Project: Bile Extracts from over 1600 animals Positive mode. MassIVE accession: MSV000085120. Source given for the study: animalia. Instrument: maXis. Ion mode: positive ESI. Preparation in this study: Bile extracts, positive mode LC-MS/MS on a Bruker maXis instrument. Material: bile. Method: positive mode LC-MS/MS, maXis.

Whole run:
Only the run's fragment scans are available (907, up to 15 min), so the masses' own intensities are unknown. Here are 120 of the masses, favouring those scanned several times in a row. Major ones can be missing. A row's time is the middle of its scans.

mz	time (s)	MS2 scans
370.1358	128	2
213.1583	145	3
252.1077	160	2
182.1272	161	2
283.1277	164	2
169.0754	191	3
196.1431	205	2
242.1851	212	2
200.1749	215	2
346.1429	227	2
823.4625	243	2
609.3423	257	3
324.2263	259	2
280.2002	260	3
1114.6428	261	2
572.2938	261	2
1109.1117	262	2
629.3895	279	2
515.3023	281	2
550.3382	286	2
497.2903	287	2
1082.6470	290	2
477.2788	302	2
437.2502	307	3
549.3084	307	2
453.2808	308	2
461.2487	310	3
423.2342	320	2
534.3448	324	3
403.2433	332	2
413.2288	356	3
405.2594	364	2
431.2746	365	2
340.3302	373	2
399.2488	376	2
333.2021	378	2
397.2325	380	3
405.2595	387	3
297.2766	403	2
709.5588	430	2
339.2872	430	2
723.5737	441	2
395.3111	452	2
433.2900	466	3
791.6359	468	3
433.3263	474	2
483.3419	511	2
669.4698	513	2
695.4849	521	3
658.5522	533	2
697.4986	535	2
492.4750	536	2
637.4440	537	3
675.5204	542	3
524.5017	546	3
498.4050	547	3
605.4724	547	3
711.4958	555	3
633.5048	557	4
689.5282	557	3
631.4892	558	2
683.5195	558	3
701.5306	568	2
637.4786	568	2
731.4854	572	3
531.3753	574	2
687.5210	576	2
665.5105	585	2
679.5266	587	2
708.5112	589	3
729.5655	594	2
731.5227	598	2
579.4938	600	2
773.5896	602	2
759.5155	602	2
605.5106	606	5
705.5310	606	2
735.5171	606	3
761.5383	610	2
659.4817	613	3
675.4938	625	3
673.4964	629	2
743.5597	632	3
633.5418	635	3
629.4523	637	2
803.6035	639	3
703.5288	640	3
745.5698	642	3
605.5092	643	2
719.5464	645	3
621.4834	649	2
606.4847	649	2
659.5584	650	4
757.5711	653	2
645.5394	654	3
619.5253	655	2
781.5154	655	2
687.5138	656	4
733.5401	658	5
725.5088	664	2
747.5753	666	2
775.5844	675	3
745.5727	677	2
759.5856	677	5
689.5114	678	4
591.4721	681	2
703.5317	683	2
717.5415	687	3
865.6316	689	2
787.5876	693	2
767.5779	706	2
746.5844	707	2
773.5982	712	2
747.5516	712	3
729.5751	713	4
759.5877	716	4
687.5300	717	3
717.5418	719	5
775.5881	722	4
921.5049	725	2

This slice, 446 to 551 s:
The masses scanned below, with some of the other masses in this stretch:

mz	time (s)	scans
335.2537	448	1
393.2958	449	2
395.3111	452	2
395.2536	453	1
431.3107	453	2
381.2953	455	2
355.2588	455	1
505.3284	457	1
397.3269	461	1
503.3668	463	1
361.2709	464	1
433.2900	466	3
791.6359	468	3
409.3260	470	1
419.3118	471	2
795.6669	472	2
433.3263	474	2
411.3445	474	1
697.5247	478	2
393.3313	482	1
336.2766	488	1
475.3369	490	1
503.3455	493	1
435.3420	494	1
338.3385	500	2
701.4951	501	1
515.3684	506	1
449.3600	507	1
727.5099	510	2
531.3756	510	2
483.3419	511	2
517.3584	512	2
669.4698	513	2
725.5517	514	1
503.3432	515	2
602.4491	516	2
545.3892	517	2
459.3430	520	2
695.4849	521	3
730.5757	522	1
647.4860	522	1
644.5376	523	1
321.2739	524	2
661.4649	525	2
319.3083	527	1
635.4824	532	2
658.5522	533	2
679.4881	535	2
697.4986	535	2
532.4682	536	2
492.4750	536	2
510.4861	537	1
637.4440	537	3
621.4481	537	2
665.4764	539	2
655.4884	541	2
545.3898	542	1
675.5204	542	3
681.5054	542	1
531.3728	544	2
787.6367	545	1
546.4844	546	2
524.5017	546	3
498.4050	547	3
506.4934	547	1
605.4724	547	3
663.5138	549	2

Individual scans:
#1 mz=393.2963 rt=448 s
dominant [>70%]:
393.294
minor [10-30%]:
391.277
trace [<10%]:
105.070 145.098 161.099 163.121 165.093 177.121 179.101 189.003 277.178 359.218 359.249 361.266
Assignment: By mass alone: 105.070 C8H9+. No confident formula. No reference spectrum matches.

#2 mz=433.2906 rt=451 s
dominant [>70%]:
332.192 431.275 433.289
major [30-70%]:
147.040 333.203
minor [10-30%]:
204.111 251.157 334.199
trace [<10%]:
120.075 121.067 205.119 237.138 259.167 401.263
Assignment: Best ion formula, uncertain: C24H42NaO5+. May be an in-source fragment.

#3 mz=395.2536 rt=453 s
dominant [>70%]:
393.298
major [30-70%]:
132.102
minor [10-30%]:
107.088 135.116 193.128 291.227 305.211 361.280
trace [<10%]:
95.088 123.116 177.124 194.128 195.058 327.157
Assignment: No confident formula. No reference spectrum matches.

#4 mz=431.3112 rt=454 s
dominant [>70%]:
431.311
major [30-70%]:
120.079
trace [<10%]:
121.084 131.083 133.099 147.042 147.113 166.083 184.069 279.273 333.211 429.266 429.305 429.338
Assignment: Formula candidates: C22H43N2O6+, score 0.11. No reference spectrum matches.

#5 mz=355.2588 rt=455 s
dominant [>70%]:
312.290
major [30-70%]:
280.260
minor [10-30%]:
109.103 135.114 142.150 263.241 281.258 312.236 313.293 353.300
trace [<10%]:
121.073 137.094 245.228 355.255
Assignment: Best ion formula, uncertain: C24H35O2+. May be an in-source fragment. Much of the strong signal is not assigned to this ion.

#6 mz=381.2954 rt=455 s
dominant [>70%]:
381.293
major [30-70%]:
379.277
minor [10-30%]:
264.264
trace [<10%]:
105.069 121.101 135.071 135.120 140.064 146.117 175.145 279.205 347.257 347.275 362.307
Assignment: Best ion formula, uncertain: C21H42NaO4+. This ion alone may not settle the call.

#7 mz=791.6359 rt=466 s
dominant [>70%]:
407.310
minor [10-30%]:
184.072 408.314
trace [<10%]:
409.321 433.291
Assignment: Best ion formula, uncertain: C46H88NaO8+. Estimated probability 0.58.
Peak assignments: 407.310 C23H44NaO4+

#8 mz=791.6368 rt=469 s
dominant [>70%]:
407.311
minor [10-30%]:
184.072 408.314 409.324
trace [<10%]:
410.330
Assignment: Best ion formula, uncertain: C46H88NaO8+. Estimated probability 0.58.
Peak assignments: 409.324 C23H46NaO4+ | 407.311 C23H44NaO4+

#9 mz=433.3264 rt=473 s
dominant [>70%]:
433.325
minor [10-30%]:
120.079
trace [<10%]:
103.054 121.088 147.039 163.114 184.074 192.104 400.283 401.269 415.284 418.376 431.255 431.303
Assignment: By mass alone: 103.054 C8H7+. No confident formula. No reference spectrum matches.

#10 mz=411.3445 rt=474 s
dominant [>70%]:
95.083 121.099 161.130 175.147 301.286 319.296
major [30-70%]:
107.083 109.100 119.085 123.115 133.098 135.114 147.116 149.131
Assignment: A weak lead: MG 22:2, C25H46O4, [M+H]+. Much of the strong signal is not assigned to this ion.

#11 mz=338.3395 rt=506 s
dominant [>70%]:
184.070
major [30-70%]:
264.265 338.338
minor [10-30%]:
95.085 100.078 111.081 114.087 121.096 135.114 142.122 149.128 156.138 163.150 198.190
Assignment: By mass alone: 121.096 C4H13N2O2+. No confident formula. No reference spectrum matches.

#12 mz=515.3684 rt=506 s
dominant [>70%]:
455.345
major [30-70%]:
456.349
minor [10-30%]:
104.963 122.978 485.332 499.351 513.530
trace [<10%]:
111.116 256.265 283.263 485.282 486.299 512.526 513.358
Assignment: Best ion formula, uncertain: C30H52NaO5+.

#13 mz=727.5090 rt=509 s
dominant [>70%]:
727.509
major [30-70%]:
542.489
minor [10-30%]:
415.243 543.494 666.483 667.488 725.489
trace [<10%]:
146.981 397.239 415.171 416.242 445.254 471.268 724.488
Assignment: Best ion formula, uncertain: C42H72NaO8+. This ion alone may not settle the call. Estimated probability 0.61.
Peak assignments: 727.509 C42H72NaO8+ (precursor) | 667.488 C40H68NaO6+ loss of C2H4O2 | 471.268 C26H40NaO6+ | 415.171 C21H28NaO7+ | 397.239 C25H33O4+

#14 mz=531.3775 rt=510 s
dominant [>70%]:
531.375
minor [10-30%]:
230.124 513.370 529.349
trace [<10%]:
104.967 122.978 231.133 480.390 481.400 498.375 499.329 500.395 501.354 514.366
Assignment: Losses from the precursor: H2O to 513.370. No confident formula. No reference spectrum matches.

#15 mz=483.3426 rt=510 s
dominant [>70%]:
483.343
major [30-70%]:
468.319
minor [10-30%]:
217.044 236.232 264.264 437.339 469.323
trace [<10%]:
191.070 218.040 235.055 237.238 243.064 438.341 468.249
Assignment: Best ion formula, uncertain: C26H47N2O6+. This ion alone may not settle the call. Estimated probability 0.73.
Peak assignments: 483.343 C26H47N2O6+ (precursor) | 437.339 C25H45N2O4+ loss of CH2O2 | 243.064 C14H11O4+ | 217.044 C7H9N2O6+ | 191.070 C11H11O3+

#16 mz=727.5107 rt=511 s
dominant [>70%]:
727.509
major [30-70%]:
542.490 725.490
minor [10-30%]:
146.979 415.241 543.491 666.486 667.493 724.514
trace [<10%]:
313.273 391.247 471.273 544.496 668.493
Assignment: Best ion formula, uncertain: C42H72NaO8+. This ion alone may not settle the call.

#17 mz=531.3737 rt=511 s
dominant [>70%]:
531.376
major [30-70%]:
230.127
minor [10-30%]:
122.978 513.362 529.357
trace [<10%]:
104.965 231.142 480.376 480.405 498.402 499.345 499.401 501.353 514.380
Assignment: Losses from the precursor: H2O to 513.362, CH4O to 499.345. No confident formula. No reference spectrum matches.

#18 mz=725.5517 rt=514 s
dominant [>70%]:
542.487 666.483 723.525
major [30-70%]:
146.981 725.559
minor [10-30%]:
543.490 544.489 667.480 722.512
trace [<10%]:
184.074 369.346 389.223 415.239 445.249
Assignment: Best ion formula, uncertain: C39H79N2NaO6P+. Estimated probability 0.58.
Peak assignments: 725.559 C39H79N2NaO6P+ (precursor) | 667.480 C35H69N2NaO6P+ loss of C4H10 | 666.483 C36H70NNaO6P+ loss of C3H9N

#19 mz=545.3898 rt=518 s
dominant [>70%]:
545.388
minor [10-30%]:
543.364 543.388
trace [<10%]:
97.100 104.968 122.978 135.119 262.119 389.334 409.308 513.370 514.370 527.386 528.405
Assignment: By mass alone: 97.100 C7H13+. No confident formula. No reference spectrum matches.

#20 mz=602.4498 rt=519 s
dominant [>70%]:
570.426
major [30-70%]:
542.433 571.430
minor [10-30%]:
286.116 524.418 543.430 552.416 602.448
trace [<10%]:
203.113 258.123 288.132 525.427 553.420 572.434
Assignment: Losses from the precursor: CH4O to 570.426, C2H4O2 to 542.433. Formula candidates: C35H60N3O5+, score 0.13. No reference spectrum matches.

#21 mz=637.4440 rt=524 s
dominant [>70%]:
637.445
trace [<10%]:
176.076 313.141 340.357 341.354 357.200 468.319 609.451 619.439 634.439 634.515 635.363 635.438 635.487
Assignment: Losses from the precursor: CO to 609.451. No confident formula. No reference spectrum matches.

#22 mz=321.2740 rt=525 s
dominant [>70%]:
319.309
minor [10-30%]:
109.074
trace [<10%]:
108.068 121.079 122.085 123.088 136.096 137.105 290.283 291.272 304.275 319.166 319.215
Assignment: Best ion formula, uncertain: C19H38NaO2+. This ion alone may not settle the call. Much of the strong signal is not assigned to this ion.

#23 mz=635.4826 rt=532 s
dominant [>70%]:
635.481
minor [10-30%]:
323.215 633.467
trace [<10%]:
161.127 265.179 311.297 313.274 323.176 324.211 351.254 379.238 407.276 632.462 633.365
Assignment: Best ion formula, uncertain: C38H67O7+. This ion alone may not settle the call.

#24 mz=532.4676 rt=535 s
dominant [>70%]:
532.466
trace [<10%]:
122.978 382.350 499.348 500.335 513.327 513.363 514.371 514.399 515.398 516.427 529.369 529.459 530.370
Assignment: The ion is C32H63NNaO3+. This ion alone may not settle the call.

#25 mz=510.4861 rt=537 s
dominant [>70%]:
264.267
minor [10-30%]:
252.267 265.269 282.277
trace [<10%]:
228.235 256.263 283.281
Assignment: Cer 18:1;O2/14:0, C32H63NO3, [M+H]+; ceramide by its class-specific fragments. Double-bond positions are not determined.
Peak assignments: 282.277 C18H36NO+ | 264.267 C18H34N+ | 252.267 C17H34N+

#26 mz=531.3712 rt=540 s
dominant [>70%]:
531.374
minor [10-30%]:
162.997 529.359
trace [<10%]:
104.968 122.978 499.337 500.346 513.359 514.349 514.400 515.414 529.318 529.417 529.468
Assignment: Losses from the precursor: H2O to 513.359. No confident formula. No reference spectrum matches.

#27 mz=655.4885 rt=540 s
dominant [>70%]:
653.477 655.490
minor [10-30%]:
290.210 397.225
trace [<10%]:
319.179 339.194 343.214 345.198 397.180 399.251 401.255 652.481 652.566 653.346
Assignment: Best ion formula, uncertain: C39H68NaO6+. A better scan would help confirm this.

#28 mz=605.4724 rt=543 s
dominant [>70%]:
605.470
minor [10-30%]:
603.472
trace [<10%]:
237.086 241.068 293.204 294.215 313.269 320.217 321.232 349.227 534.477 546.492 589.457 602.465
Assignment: Best ion formula, uncertain: C35H66NaO6+. A better scan would help confirm this.

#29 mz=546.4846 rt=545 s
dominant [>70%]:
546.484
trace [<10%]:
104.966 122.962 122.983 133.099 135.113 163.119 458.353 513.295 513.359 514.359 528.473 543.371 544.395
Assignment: The ion is C33H65NNaO3+. This ion alone may not settle the call.

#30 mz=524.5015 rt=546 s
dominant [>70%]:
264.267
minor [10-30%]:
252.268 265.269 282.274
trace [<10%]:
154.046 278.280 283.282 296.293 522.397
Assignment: Likely the lipid Cer 33:1;O2 (C33H65NO3, [M+H]+). Estimated probability 0.73.
Peak assignments: 264.267 C18H34N+ | 252.268 C17H34N+

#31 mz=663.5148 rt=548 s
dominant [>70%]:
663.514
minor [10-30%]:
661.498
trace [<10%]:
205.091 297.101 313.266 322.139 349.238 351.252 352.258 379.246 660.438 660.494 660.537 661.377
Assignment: Formula candidates: C35H71N2O9+, score 0.10. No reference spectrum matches.

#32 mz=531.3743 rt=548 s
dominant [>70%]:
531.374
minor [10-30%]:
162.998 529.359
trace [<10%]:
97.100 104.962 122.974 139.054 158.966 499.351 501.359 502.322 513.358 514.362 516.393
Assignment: Losses from the precursor: CH4O to 499.351. By mass alone: 97.100 C7H13+. No confident formula. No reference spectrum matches.

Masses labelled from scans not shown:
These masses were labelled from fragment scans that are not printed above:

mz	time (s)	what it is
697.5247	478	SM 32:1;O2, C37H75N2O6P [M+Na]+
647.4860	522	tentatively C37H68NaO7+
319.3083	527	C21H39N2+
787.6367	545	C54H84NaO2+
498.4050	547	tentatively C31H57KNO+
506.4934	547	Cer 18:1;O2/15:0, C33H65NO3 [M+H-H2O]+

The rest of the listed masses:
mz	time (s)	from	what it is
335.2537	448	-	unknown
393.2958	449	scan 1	unknown
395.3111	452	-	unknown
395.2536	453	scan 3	unknown
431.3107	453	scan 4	unknown
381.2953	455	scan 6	tentatively C21H42NaO4+
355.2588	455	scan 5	tentatively C24H35O2+ (the spectrum may be mixed)
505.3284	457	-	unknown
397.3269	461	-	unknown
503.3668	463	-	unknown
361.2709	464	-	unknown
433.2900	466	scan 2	tentatively C24H42NaO5+
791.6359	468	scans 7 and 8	tentatively C46H88NaO8+
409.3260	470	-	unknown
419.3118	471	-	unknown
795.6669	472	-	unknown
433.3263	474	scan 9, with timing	probably [M+Na]+ of the molecule that gives 411.3445 (tentatively MG 22:2)
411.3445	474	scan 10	tentatively MG 22:2, C25H46O4 [M+H]+ (the spectrum may be mixed)
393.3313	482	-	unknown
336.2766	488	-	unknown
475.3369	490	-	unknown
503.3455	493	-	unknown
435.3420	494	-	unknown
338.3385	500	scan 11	unknown
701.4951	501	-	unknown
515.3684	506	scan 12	tentatively C30H52NaO5+
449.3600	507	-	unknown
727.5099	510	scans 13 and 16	tentatively C42H72NaO8+
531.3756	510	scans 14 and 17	unknown
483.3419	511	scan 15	tentatively C26H47N2O6+
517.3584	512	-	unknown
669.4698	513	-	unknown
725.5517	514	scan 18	tentatively C39H79N2NaO6P+
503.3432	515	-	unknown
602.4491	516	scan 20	unknown
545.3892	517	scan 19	unknown
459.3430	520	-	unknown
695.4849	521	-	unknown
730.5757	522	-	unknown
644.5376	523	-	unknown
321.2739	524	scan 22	tentatively C19H38NaO2+ (the spectrum may be mixed)
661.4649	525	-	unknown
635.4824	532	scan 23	tentatively C38H67O7+
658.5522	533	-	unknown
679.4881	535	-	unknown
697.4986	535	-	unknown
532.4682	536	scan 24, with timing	probably [M+Na]+ of the molecule that gives 510.4861 (Cer 18:1;O2/14:0)
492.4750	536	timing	probably [M+H-H2O]+ of the molecule that gives 510.4861 (Cer 18:1;O2/14:0)
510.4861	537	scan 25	Cer 18:1;O2/14:0, C32H63NO3 [M+H]+
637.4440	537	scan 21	unknown
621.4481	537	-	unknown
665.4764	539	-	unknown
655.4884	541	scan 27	tentatively C39H68NaO6+
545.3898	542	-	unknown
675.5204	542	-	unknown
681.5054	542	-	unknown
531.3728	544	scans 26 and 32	unknown
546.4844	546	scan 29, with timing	probably [M+Na]+ of the molecule that gives 524.5017 (likely Cer 33:1;O2)
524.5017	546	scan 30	likely Cer 33:1;O2, C33H65NO3 [M+H]+
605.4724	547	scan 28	tentatively C35H66NaO6+
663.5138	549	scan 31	unknown

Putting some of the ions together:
- At 474 s, 2 masses probably come from one molecule, tentatively MG 22:2 (C25H46O4): 411.3445 [M+H]+ and 433.3263 [M+Na]+.
- At 537 s, 3 masses probably come from one molecule, Cer 18:1;O2/14:0 (C32H63NO3): 510.4861 [M+H]+, 532.4682 [M+Na]+ and 492.4750 [M+H-H2O]+.
- At 546 s, 2 masses probably come from one molecule, likely Cer 33:1;O2 (C33H65NO3): 524.5017 [M+H]+ and 546.4844 [M+Na]+.